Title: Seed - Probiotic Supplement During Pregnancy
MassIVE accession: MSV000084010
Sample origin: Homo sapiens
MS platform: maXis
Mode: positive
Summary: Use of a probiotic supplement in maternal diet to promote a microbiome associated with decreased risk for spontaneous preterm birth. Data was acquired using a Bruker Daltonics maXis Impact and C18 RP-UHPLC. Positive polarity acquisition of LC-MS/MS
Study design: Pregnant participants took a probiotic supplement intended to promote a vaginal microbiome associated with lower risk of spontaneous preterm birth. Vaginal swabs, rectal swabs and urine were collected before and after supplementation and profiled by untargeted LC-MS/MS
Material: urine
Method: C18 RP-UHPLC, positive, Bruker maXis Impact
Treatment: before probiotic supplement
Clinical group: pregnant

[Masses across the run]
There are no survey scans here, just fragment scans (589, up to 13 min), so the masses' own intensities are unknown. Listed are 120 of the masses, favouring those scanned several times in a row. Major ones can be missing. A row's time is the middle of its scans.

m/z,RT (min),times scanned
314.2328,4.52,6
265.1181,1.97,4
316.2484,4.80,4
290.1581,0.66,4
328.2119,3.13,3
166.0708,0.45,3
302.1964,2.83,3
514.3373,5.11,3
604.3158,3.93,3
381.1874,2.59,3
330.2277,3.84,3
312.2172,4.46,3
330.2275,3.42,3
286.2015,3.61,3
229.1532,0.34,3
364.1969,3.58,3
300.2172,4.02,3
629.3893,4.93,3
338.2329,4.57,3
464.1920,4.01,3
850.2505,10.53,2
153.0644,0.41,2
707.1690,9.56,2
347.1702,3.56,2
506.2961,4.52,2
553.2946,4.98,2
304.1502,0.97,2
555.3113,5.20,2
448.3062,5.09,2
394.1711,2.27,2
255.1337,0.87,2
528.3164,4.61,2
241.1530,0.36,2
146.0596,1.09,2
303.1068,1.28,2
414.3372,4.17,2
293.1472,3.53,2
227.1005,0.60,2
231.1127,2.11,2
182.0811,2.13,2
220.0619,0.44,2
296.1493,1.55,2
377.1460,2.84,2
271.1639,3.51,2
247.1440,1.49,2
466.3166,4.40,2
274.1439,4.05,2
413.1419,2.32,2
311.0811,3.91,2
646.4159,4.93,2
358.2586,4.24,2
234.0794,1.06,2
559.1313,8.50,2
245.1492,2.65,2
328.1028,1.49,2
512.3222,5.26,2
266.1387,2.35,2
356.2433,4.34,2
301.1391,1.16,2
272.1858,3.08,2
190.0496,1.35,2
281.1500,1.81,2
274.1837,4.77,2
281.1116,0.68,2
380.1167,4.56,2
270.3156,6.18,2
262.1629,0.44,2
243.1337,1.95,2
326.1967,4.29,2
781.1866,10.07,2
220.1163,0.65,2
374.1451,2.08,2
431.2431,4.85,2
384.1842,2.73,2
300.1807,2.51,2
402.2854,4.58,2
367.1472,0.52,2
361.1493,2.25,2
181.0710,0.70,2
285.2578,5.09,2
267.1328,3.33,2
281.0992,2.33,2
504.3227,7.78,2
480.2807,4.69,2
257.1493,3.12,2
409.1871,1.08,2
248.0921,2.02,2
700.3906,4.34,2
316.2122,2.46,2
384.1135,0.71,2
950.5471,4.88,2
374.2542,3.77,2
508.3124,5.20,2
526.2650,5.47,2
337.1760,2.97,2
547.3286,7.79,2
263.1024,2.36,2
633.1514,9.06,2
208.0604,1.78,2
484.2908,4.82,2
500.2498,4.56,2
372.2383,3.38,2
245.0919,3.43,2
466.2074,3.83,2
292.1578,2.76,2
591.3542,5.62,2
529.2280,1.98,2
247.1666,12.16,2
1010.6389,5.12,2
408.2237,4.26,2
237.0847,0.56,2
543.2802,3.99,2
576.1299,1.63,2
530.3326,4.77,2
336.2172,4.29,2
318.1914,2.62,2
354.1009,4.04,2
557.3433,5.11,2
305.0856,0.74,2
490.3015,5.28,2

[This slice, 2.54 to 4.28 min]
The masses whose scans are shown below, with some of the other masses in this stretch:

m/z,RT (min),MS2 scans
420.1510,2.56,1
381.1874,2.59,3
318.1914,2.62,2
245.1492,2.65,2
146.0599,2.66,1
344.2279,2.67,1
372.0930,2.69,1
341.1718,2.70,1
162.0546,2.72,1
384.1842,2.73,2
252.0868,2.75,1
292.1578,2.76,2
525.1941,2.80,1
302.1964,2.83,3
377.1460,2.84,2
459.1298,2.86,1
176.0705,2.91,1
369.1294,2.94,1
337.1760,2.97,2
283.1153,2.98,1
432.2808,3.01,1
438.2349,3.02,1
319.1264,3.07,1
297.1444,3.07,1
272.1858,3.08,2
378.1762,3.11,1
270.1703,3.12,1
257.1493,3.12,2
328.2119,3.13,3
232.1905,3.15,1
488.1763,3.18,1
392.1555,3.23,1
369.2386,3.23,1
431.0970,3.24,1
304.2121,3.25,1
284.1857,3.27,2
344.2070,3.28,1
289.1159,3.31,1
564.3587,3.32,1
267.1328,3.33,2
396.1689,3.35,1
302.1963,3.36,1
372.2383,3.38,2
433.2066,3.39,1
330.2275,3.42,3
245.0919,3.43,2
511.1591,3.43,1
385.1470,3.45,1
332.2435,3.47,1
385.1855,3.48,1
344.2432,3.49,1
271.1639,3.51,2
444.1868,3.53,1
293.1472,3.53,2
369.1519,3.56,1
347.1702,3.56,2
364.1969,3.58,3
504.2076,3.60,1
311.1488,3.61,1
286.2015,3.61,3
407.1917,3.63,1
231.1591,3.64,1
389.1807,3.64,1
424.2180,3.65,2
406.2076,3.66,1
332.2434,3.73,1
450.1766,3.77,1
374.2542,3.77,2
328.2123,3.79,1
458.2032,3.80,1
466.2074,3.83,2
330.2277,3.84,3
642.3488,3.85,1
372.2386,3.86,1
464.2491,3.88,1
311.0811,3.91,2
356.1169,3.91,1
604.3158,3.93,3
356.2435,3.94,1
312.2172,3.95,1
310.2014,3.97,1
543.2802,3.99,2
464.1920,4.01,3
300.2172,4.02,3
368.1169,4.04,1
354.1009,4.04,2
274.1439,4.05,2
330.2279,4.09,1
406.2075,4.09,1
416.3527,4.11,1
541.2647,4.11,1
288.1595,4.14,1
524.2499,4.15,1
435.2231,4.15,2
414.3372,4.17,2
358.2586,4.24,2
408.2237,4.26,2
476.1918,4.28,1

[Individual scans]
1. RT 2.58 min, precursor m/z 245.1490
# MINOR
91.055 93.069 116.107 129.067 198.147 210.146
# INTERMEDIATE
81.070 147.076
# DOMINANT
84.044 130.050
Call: Likely hexanoylglutamine, CCCCCC(=O)NC(CCC(N)=O)C(=O)O (C11H20N2O4, [M+H]+). Class: Carboxylic acids and derivatives.
Peak assignments:
- 81.070 C6H9+
- 84.044 C4H6NO+
- 91.055 C7H7+
- 93.069 C7H9+
- 116.107 C6H14NO+ (*NC(=O)CCCCC)
- 130.050 C5H8NO3+ (*C(CCC(N)=O)C(=O)O)
- 147.076 C5H11N2O3+ (*NC(CCC(N)=O)C(=O)O)
Chance of each structure for C11H20N2O4 [M+H]+:
- hexanoylglutamine, CCCCCC(=O)NC(CCC(N)=O)C(=O)O: 0.74
- something else: 0.26

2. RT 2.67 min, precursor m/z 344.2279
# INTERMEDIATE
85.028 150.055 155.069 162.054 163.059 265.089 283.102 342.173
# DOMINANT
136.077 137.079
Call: Tentative composition C14H34NO8+. This scan alone may not settle the call.

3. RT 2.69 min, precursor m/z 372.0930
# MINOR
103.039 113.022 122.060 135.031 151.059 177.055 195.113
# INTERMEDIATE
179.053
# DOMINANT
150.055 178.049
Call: [M+H]+ of C15H17NO10; a weak lead is COc1ccc2c(c1)OC(OC1OC(C(=O)O)C(O)C(O)C1O)C(=O)N2 or something close to it.
Peak assignments:
- 103.039 C4H7O3+
- 150.055 C8H8NO2+
- 178.049 C9H8NO3+

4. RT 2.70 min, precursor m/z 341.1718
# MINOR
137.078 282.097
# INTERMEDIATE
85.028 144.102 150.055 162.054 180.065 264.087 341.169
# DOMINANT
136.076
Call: Small ions: 136.076 C8H10NO+, 85.028 C4H5O2+. Often a marker: 136.076 (tyrosine immonium); isomers are possible. No formula scored well. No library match.

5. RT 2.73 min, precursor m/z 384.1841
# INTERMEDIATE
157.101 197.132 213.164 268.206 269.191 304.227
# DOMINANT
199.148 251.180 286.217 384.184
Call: Likely formula C19H29NO5S ([M+H]+, ion C19H30NO5S+). Class: Steroids and steroid derivatives.
Peak assignments:
- 157.101 C12H13+
- 197.132 C15H17+
- 199.148 C15H19+
- 213.164 C16H21+
- 286.217 C19H28NO+
- 304.227 C19H30NO2+
- 384.184 C19H30NO5S+ (precursor)

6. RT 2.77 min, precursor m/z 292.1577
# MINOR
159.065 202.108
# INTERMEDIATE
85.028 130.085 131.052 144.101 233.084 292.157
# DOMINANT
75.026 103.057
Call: Tentative composition C13H26NO4S+.
Peak assignments:
- 75.026 C3H7S+
- 85.028 C4H5O2+
- 103.057 C5H11S+
- 131.052 C6H11OS+
- 144.101 C7H14NO2+
- 159.065 C7H11O4+
- 233.084 C10H17O4S+
- 292.157 C13H26NO4S+ (precursor)

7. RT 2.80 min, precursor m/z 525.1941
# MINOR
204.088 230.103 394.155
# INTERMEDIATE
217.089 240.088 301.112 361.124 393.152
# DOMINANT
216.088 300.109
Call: Tentatively COC(=O)NC(C(=O)OC)C(O)Cc1c(C)nc2n(C)c3c(ncn3C3OC(CO)C(O)C3O)c(=O)n12 (C21H28N6O10, [M+H]+).
Peak assignments:
- 204.088 C9H10N5O+
- 216.088 C10H10N5O+
- 230.103 C11H12N5O+
- 240.088 C12H10N5O+
- 300.109 C14H14N5O3+
- 393.152 C16H21N6O6+
Chance of each structure for C21H28N6O10 [M+H]+:
- COC(=O)NC(C(=O)OC)C(O)Cc1c(C)nc2n(C)c3c(ncn3C3OC(CO)C(O)C3O)c(=O)n12: 0.57
- something else: 0.43

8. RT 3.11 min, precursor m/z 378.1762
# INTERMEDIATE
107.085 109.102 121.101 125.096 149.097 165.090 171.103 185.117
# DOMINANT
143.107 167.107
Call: Tentative composition C16H28NO9+.
Peak assignments:
- 107.085 C8H11+
- 109.102 C8H13+
- 121.101 C9H13+
- 125.096 C8H13O+
- 143.107 C8H15O2+
- 165.090 C10H13O2+
- 167.107 C10H15O2+
- 171.103 C12H13N+•
- 185.117 C10H17O3+

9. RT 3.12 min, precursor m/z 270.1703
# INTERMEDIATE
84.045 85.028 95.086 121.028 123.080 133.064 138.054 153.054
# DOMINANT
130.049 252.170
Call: Tentative composition C14H24NO4+.
Peak assignments:
- 84.045 C4H6NO+
- 85.028 C4H5O2+
- 95.086 C7H11+
- 121.028 C7H5O2+
- 123.080 C8H11O+
- 130.049 C5H8NO3+
- 133.064 C9H9O+
- 138.054 C7H8NO2+
- 153.054 C8H9O3+

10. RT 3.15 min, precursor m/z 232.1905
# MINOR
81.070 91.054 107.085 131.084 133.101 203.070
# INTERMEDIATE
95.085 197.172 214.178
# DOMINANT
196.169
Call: Likely formula C12H25NO3 ([M+H]+, ion C12H26NO3+).
Peak assignments:
- 81.070 C6H9+
- 91.054 C7H7+
- 95.085 C7H11+
- 107.085 C8H11+
- 133.101 C10H13+
- 196.169 C12H22NO+

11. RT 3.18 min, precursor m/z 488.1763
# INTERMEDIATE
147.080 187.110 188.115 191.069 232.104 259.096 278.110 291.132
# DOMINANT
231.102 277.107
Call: Likely formula C21H26O12 ([M+NH4]+, ion C21H30NO12+).
Peak assignments:
- 147.080 C10H11O+
- 191.069 C11H11O3+
- 231.102 C14H15O3+
- 259.096 C15H15O4+
- 277.107 C15H17O5+

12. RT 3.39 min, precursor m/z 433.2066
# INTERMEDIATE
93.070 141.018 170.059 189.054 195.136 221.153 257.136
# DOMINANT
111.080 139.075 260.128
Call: Tentative composition C20H33O10+.
Peak assignments:
- 93.070 C7H9+
- 111.080 C7H11O+
- 139.075 C8H11O2+
- 141.018 C6H5O4+
- 189.054 C11H9O3+
- 221.153 C14H21O2+

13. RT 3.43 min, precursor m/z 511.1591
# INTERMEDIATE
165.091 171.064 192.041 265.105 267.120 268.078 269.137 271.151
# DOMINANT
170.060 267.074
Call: Likely formula C13H12N2O3 ([2M+Na]+, ion C26H24N4NaO6+). Class: Carboxylic acids and derivatives. Another ion of the same compound would help confirm this.
Peak assignments:
- 165.091 C10H13O2+
- 170.060 C11H8NO+
- 192.041 C11H7NNaO+
- 267.074 C13H12N2NaO3+

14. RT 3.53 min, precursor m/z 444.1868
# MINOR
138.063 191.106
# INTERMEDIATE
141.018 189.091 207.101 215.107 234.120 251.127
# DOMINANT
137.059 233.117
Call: Likely formula C20H26O10 ([M+NH4]+, ion C20H30NO10+). Class: Organooxygen compounds.
Peak assignments:
- 137.059 C8H9O2+
- 141.018 C6H5O4+
- 189.091 C12H13O2+
- 191.106 C12H15O2+
- 207.101 C12H15O3+
- 215.107 C14H15O2+
- 233.117 C14H17O3+
- 251.127 C14H19O4+
Chance of each structure for C20H26O10 [M+NH4]+:
- delta-CEHC glucuronide, Cc1cc(OC2OC(C(=O)O)C(O)C(O)C2O)cc2c1OC(C)(CCC(=O)O)CC2: 0.13
- something else: 0.87

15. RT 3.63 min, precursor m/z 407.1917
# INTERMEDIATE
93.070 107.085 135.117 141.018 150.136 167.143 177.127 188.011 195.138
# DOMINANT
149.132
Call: Likely formula C18H30O10 ([M+H]+, ion C18H31O10+).
Peak assignments:
- 93.070 C7H9+
- 107.085 C8H11+
- 135.117 C10H15+
- 141.018 C6H5O4+
- 149.132 C11H17+
- 167.143 C11H19O+
- 177.127 C12H17O+
- 195.138 C12H19O2+

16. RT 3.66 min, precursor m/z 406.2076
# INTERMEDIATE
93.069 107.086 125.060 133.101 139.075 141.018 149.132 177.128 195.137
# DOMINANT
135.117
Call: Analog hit: 2-[2-[(Z)-pent-2-enyl]-3-[3,4,5-trihydroxy-6-(hydroxymethyl)oxan-2-yl]oxycyclopentyl]acetic acid | CCC=CCC1C(CC(=O)O)CCC1OC1OC(CO)C(O)C(O)C1O | [M+NH4]+ | delta +13.9793 | +O -H2. (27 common, 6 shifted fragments) Ion C18H32NO9+, neutral C18H28O9. Most simply CH2 oxidized to a carbonyl, position undetermined. The scaffold is a hypothesis.
Peak assignments:
- 93.069 C7H9+
- 107.086 C8H11+
- 125.060 C7H9O2+
- 133.101 C10H13+
- 135.117 C10H15+
- 139.075 C8H11O2+
- 141.018 C6H5O4+
- 149.132 C11H17+
- 177.128 C12H17O+
- 195.137 C12H19O2+

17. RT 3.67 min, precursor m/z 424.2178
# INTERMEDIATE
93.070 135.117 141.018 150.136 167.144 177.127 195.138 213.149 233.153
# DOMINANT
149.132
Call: Elutes with scan 15, and the two masses fit one molecule, C18H30O10, as [M+H]+ there and [M+NH4]+ here. So this ion is probably C18H34NO10+.
Peak assignments:
- 93.070 C7H9+
- 135.117 C10H15+
- 141.018 C6H5O4+
- 149.132 C11H17+
- 177.127 C12H17O+
- 195.138 C12H19O2+
- 213.149 C12H21O3+
- 233.153 C15H21O2+

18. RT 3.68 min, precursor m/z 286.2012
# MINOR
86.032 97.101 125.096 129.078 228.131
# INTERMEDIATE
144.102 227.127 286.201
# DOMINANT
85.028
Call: Composition C15H28NO4+; not identified further. Class: Fatty Acyls.
Peak assignments:
- 85.028 C4H5O2+
- 144.102 C7H14NO2+
- 227.127 C12H19O4+
- 286.201 C15H28NO4+ (precursor)

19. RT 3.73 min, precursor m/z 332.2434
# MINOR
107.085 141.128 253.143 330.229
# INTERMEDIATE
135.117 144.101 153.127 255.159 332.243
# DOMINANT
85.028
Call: acylcarnitine; CAR 10:0;O; C17H33NO5; [M+H]+.
Peak assignments:
- 85.028 C4H5O2+
- 107.085 C8H11+
- 135.117 C10H15+
- 141.128 C9H17O+
- 144.101 C7H14NO2+
- 153.127 C10H17O+
- 255.159 C14H23O4+
- 332.243 C17H34NO5+ (precursor)

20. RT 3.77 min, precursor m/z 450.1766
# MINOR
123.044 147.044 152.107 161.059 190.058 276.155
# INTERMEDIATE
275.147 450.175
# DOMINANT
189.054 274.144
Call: Likely formula C22H27NO9 ([M+H]+, ion C22H28NO9+). Class: Organooxygen compounds.
Peak assignments:
- 123.044 C7H7O2+
- 152.107 C9H14NO+
- 161.059 C10H9O2+
- 189.054 C11H9O3+
- 274.144 C16H20NO3+
- 450.175 C22H28NO9+ (precursor)
Chance of each structure for C22H27NO9 [M+H]+:
- O=C(O)C1OC(Oc2cc(C=CC=CC(=O)N3CCCCC3)ccc2O)C(O)C(O)C1O: 0.17
- O=C(O)C1OC(Oc2ccc(C=CC=CC(=O)N3CCCCC3)cc2O)C(O)C(O)C1O (in silico): 0.06
- something else: 0.77

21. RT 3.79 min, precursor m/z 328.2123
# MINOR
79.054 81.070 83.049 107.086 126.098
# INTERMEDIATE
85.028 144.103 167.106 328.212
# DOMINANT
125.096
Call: CAR 10:2;O, C17H29NO5, [M+H]+; acylcarnitine by its class-specific fragments. The places of the oxygens and of any double bond are not determined.
Peak assignments:
- 79.054 C6H7+
- 81.070 C6H9+
- 83.049 C5H7O+
- 85.028 C4H5O2+
- 107.086 C8H11+
- 125.096 C8H13O+
- 167.106 C10H15O2+
- 328.212 C17H30NO5+ (precursor)

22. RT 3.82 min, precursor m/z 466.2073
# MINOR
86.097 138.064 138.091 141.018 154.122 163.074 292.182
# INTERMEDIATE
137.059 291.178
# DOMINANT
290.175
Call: Likely formula C23H31NO9 ([M+H]+, ion C23H32NO9+). Class: Organooxygen compounds.
Peak assignments:
- 137.059 C8H9O2+
- 290.175 C17H24NO3+
Chance of each structure for C23H31NO9 [M+H]+:
- COc1cc(CCC=CC(=O)N2CCCCC2)ccc1OC1OC(C(=O)O)C(O)C(O)C1O (in silico): 0.19
- something else: 0.81

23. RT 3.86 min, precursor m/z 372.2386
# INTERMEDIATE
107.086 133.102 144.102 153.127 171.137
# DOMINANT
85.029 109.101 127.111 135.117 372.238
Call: [M+H]+ of CAR 12:2;O2, C19H33NO6 (rule-based lipid annotation).
Peak assignments:
- 85.029 C4H5O2+
- 107.086 C8H11+
- 109.101 C8H13+
- 127.111 C8H15O+
- 133.102 C10H13+
- 135.117 C10H15+
- 144.102 C7H14NO2+
- 153.127 C10H17O+
- 171.137 C10H19O2+
- 372.238 C19H34NO6+ (precursor)

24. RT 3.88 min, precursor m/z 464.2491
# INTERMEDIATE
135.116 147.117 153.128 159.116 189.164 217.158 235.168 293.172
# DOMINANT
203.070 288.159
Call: Tentative composition C21H38NO10+. Another ion of the same compound would help confirm this.
Peak assignments:
- 135.116 C10H15+
- 147.117 C11H15+
- 153.128 C10H17O+
- 159.116 C12H15+
- 189.164 C14H21+
- 203.070 C12H11O3+
- 217.158 C15H21O+
- 235.168 C15H23O2+

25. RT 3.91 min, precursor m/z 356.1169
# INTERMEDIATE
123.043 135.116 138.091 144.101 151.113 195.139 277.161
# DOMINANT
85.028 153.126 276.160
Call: Neutral losses: SO3 to 276.160. Small ions: 138.091 C8H12NO+, 135.116 C10H15+, 85.028 C4H5O2+. No formula scored well. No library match.

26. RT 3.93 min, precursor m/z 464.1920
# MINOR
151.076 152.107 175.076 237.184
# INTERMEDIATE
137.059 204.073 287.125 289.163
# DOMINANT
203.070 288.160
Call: Likely formula C23H29NO9 ([M+H]+, ion C23H30NO9+).
Peak assignments:
- 137.059 C8H9O2+
- 152.107 C9H14NO+
- 175.076 C11H11O2+
- 203.070 C12H11O3+
- 237.184 C15H25O2+
- 288.160 C17H22NO3+
Chance of each structure for C23H29NO9 [M+H]+:
- COc1cc(C=CC=CC(=O)N2CCCCC2)ccc1OC1OC(C(=O)O)C(O)C(O)C1O (in silico): 0.22
- something else: 0.78

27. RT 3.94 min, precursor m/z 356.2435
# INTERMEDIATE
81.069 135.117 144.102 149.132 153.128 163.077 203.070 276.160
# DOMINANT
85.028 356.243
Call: CAR 12:2;O, C19H33NO5, [M+H]+; acylcarnitine by its class-specific fragments. Only the carbons, unsaturation and extra oxygens of the chain are known.
Peak assignments:
- 81.069 C6H9+
- 85.028 C4H5O2+
- 135.117 C10H15+
- 144.102 C7H14NO2+
- 149.132 C11H17+
- 153.128 C10H17O+
- 276.160 C16H22NO3+
- 356.243 C19H34NO5+ (precursor)

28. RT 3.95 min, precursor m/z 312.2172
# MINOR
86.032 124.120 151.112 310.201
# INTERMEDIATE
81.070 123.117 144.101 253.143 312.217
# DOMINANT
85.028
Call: CAR 10:2, C17H29NO4, [M+H]+; acylcarnitine by its class-specific fragments. Double-bond position and branching are not determined.
Peak assignments:
- 81.070 C6H9+
- 85.028 C4H5O2+
- 123.117 C9H15+
- 144.101 C7H14NO2+
- 151.112 C10H15O+
- 253.143 C14H21O4+
- 312.217 C17H30NO4+ (precursor)

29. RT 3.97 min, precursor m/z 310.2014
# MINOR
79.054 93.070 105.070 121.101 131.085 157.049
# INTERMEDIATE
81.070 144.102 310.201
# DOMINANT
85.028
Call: CAR 10:3, C17H27NO4, [M+H]+; acylcarnitine by its class-specific fragments.
Peak assignments:
- 79.054 C6H7+
- 81.070 C6H9+
- 85.028 C4H5O2+
- 93.070 C7H9+
- 105.070 C8H9+
- 121.101 C9H13+
- 131.085 C10H11+
- 144.102 C7H14NO2+
- 157.049 C7H9O4+
- 310.201 C17H28NO4+ (precursor)

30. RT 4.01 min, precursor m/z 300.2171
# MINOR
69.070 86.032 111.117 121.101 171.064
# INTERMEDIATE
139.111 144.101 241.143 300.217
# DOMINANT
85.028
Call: [M+H]+ of CAR 9:1, C16H29NO4 (rule-based lipid annotation). The chain is known only by its carbons and double bonds.
Peak assignments:
- 69.070 C5H9+
- 85.028 C4H5O2+
- 111.117 C8H15+
- 121.101 C9H13+
- 139.111 C9H15O+
- 144.101 C7H14NO2+
- 171.064 C8H11O4+
- 241.143 C13H21O4+
- 300.217 C16H30NO4+ (precursor)

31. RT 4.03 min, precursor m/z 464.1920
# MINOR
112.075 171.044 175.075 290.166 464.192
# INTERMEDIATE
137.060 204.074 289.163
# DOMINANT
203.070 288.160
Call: Likely formula C23H29NO9 ([M+H]+, ion C23H30NO9+). Class: Organooxygen compounds.
Peak assignments:
- 137.060 C8H9O2+
- 203.070 C12H11O3+
- 288.160 C17H22NO3+
- 464.192 C23H30NO9+ (precursor)
Chance of each structure for C23H29NO9 [M+H]+:
- COc1cc(C=CC=CC(=O)N2CCCCC2)ccc1OC1OC(C(=O)O)C(O)C(O)C1O (in silico): 0.21
- COc1ccc(C=CC=CC(=O)N2CCCCC2)cc1OC1OC(C(=O)O)C(O)C(O)C1O (in silico): 0.03
- something else: 0.76

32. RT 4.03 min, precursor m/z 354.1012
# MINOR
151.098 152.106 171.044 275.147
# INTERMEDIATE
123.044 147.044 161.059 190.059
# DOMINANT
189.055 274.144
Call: Likely formula C16H19NO6S ([M+H]+, ion C16H20NO6S+).
Peak assignments:
- 123.044 C7H7O2+
- 147.044 C9H7O2+
- 152.106 C9H14NO+
- 161.059 C10H9O2+
- 171.044 C11H7O2+
- 189.055 C11H9O3+
- 274.144 C16H20NO3+
Chance of each structure for C16H19NO6S [M+H]+:
- O=C(C=CC=Cc1ccc(O)c(OS(=O)(=O)O)c1)N1CCCCC1 (in silico): 0.08
- O=C(C=CC=Cc1ccc(OS(=O)(=O)O)c(O)c1)N1CCCCC1 (in silico): 0.07
- something else: 0.85

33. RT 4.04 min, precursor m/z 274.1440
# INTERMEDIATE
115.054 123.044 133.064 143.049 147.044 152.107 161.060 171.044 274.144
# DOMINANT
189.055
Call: Composition C16H20NO3+; not identified further.
Peak assignments:
- 115.054 C9H7+
- 123.044 C7H7O2+
- 133.064 C9H9O+
- 143.049 C10H7O+
- 147.044 C9H7O2+
- 152.107 C9H14NO+
- 161.060 C10H9O2+
- 171.044 C11H7O2+
- 189.055 C11H9O3+
- 274.144 C16H20NO3+ (precursor)

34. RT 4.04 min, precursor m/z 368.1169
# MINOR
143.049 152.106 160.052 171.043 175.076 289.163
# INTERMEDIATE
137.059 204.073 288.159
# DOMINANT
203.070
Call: Likely formula C17H21NO6S ([M+H]+, ion C17H22NO6S+).
Peak assignments:
- 137.059 C8H9O2+
- 143.049 C10H7O+
- 152.106 C9H14NO+
- 171.043 C11H7O2+
- 175.076 C11H11O2+
- 203.070 C12H11O3+
- 288.159 C17H22NO3+
Chance of each structure for C17H21NO6S [M+H]+:
- COc1cc(C=CC=CC(=O)N2CCCCC2)ccc1OS(=O)(=O)O (in silico): 0.21
- something else: 0.79

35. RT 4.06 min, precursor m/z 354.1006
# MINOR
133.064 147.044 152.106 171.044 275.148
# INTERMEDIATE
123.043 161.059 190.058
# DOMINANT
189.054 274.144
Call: Likely formula C16H19NO6S ([M+H]+, ion C16H20NO6S+).
Peak assignments:
- 123.043 C7H7O2+
- 133.064 C9H9O+
- 147.044 C9H7O2+
- 152.106 C9H14NO+
- 161.059 C10H9O2+
- 171.044 C11H7O2+
- 189.054 C11H9O3+
- 274.144 C16H20NO3+
Chance of each structure for C16H19NO6S [M+H]+:
- O=C(C=CC=Cc1ccc(O)c(OS(=O)(=O)O)c1)N1CCCCC1 (in silico): 0.08
- O=C(C=CC=Cc1ccc(OS(=O)(=O)O)c(O)c1)N1CCCCC1 (in silico): 0.07
- something else: 0.85

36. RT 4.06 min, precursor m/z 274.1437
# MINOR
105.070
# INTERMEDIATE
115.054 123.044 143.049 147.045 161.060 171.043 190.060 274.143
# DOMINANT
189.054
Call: Composition C16H20NO3+; not identified further.
Peak assignments:
- 105.070 C8H9+
- 115.054 C9H7+
- 123.044 C7H7O2+
- 143.049 C10H7O+
- 161.060 C10H9O2+
- 171.043 C11H7O2+
- 189.054 C11H9O3+
- 274.143 C16H20NO3+ (precursor)

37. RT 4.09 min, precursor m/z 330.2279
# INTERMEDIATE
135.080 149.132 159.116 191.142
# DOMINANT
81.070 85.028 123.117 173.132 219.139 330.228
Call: Lipid: CAR 10:1;O (C17H31NO5, [M+H]+). The places of the oxygens and of any double bond are not determined.
Peak assignments:
- 81.070 C6H9+
- 85.028 C4H5O2+
- 123.117 C9H15+
- 135.080 C9H11O+
- 149.132 C11H17+
- 159.116 C12H15+
- 173.132 C13H17+
- 219.139 C14H19O2+
- 330.228 C17H32NO5+ (precursor)

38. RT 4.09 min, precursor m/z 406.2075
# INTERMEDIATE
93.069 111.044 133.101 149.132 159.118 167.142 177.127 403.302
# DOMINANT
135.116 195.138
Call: Likely formula C18H28O9 ([M+NH4]+, ion C18H32NO9+).
Peak assignments:
- 93.069 C7H9+
- 111.044 C6H7O2+
- 133.101 C10H13+
- 135.116 C10H15+
- 149.132 C11H17+
- 167.142 C11H19O+
- 177.127 C12H17O+
- 195.138 C12H19O2+

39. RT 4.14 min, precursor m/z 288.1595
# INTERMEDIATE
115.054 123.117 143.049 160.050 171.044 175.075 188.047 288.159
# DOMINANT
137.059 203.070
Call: Composition C17H22NO3+; not identified further. Class: Phenols.
Peak assignments:
- 115.054 C9H7+
- 123.117 C9H15+
- 137.059 C8H9O2+
- 143.049 C10H7O+
- 171.044 C11H7O2+
- 175.075 C11H11O2+
- 188.047 C11H8O3+•
- 203.070 C12H11O3+
- 288.159 C17H22NO3+ (precursor)

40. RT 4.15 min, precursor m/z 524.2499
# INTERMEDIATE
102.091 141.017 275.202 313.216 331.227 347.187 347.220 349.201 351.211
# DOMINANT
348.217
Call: Tentative composition C26H38NO10+. This scan alone may not settle the call.
Peak assignments:
- 102.091 C5H12NO+
- 141.017 C6H5O4+
- 313.216 C21H29O2+
- 331.227 C21H31O3+
- 347.187 C23H25NO2+•
- 347.220 C21H31O4+
- 348.217 C20H30NO4+
- 349.201 C20H29O5+

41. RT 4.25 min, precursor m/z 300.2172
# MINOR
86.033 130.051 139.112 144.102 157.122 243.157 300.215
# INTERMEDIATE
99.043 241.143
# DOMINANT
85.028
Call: [M+H]+ of CAR 9:1, C16H29NO4 (rule-based lipid annotation). Double-bond position and branching are not determined.
Peak assignments:
- 85.028 C4H5O2+
- 99.043 C5H7O2+
- 130.051 C5H8NO3+
- 139.112 C9H15O+
- 144.102 C7H14NO2+
- 157.122 C9H17O2+
- 241.143 C13H21O4+
- 300.215 C16H30NO4+ (precursor)

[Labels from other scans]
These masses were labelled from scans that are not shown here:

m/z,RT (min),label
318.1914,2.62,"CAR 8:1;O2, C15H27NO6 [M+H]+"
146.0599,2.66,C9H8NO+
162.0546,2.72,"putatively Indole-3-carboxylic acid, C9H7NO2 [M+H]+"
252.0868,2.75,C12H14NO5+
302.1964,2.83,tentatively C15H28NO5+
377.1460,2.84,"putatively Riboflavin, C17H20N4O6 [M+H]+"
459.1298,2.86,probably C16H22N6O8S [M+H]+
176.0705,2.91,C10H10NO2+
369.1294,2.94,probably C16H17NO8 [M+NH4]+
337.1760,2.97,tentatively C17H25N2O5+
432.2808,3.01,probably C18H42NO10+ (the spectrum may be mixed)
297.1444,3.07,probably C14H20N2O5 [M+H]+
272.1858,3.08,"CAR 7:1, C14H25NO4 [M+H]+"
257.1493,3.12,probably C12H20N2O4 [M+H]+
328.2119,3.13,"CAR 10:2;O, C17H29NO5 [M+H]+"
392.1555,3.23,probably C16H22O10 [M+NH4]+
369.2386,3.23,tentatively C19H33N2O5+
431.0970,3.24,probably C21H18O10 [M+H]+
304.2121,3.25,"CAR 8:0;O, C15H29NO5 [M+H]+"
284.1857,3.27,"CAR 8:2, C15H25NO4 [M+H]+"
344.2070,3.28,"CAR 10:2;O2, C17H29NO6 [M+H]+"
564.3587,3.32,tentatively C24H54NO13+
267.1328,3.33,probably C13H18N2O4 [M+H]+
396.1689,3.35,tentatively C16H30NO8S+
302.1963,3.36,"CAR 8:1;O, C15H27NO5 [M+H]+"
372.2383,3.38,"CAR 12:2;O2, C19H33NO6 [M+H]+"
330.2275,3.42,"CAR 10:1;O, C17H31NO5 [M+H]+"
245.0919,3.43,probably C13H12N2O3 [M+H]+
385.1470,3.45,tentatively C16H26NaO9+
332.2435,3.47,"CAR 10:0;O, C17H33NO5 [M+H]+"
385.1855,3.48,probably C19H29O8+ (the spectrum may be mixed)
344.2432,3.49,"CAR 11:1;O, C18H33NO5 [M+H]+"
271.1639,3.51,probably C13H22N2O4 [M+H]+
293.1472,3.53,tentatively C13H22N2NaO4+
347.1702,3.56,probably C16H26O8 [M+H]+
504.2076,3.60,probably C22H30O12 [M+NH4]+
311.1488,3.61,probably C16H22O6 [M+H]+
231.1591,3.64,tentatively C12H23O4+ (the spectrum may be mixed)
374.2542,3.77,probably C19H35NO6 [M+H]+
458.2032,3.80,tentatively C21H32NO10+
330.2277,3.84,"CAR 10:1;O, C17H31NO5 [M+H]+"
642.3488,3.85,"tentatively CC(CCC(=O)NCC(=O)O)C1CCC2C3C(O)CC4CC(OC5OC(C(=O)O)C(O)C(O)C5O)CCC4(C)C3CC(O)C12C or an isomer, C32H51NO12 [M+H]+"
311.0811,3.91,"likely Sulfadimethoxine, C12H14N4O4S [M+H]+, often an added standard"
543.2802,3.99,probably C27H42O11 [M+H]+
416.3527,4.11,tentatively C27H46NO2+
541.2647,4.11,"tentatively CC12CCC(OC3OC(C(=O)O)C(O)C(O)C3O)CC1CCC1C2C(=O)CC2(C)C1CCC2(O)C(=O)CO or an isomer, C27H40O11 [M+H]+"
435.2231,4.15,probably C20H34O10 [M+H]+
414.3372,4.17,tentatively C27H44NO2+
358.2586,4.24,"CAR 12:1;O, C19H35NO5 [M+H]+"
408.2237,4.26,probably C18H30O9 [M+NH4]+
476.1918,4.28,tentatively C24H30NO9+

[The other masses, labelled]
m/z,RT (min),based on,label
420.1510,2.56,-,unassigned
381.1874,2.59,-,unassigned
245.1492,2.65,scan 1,"likely hexanoylglutamine, C11H20N2O4 [M+H]+"
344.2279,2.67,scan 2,tentatively C14H34NO8+
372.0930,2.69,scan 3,"tentatively COc1ccc2c(c1)OC(OC1OC(C(=O)O)C(O)C(O)C1O)C(=O)N2 or an isomer, C15H17NO10 [M+H]+"
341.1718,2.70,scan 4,unassigned
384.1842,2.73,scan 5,probably C19H29NO5S [M+H]+
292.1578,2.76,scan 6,tentatively C13H26NO4S+
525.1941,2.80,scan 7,"tentatively COC(=O)NC(C(=O)OC)C(O)Cc1c(C)nc2n(C)c3c(ncn3C3OC(CO)C(O)C3O)c(=O)n12, C21H28N6O10 [M+H]+"
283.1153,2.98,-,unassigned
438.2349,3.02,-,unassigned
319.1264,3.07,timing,probably [M+Na]+ of the molecule that gives 297.1444 (C14H20N2O5)
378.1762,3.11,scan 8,tentatively C16H28NO9+
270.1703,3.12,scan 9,tentatively C14H24NO4+
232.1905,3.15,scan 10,probably C12H25NO3 [M+H]+
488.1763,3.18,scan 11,probably C21H26O12 [M+NH4]+
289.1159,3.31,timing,probably [M+Na]+ of the molecule that gives 267.1328 (C13H18N2O4)
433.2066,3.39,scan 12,tentatively C20H33O10+
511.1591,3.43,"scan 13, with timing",probably [2M+Na]+ of the molecule that gives 245.0919 (C13H12N2O3)
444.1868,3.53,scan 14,probably C20H26O10 [M+NH4]+
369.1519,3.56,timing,probably [M+Na]+ of the molecule that gives 347.1702 (C16H26O8)
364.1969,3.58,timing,probably [M+NH4]+ of the molecule that gives 347.1702 (C16H26O8)
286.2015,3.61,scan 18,C15H28NO4+
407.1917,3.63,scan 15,probably C18H30O10 [M+H]+
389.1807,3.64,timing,probably [M+H-H2O]+ of the molecule that gives 407.1917 (C18H30O10)
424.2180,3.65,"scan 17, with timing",probably [M+NH4]+ of the molecule that gives 407.1917 (C18H30O10)
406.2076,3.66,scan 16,probably C18H28O9 [M+NH4]+
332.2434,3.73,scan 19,"CAR 10:0;O, C17H33NO5 [M+H]+"
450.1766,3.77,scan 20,probably C22H27NO9 [M+H]+
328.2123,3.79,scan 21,"CAR 10:2;O, C17H29NO5 [M+H]+"
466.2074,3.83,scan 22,probably C23H31NO9 [M+H]+
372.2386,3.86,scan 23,"CAR 12:2;O2, C19H33NO6 [M+H]+"
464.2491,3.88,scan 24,tentatively C21H38NO10+
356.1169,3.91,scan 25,unassigned
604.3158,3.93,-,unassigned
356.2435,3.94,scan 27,"CAR 12:2;O, C19H33NO5 [M+H]+"
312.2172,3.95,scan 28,"CAR 10:2, C17H29NO4 [M+H]+"
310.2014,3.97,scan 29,"CAR 10:3, C17H27NO4 [M+H]+"
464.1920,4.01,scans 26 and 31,probably C23H29NO9 [M+H]+
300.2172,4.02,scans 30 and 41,"CAR 9:1, C16H29NO4 [M+H]+"
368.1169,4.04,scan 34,probably C17H21NO6S [M+H]+
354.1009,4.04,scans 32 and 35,probably C16H19NO6S [M+H]+
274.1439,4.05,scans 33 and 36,C16H20NO3+
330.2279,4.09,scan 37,"CAR 10:1;O, C17H31NO5 [M+H]+"
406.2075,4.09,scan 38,probably C18H28O9 [M+NH4]+
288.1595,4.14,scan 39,C17H22NO3+
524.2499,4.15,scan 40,tentatively C26H38NO10+

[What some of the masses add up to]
- At 3.07 min, 2 masses probably come from one molecule, C14H20N2O5: 297.1444 [M+H]+ and 319.1264 [M+Na]+.
- At 3.33 min, 2 masses probably come from one molecule, C13H18N2O4: 267.1328 [M+H]+ and 289.1159 [M+Na]+.
- At 3.43 min, 2 masses probably come from one molecule, C13H12N2O3: 245.0919 [M+H]+ and 511.1591 [2M+Na]+.
- At 3.56 min, 3 masses probably come from one molecule, C16H26O8: 347.1702 [M+H]+, 369.1519 [M+Na]+ and 364.1969 [M+NH4]+.
- At 3.63 min, 3 masses probably come from one molecule, C18H30O10: 407.1917 [M+H]+, 424.2180 [M+NH4]+ and 389.1807 [M+H-H2O]+.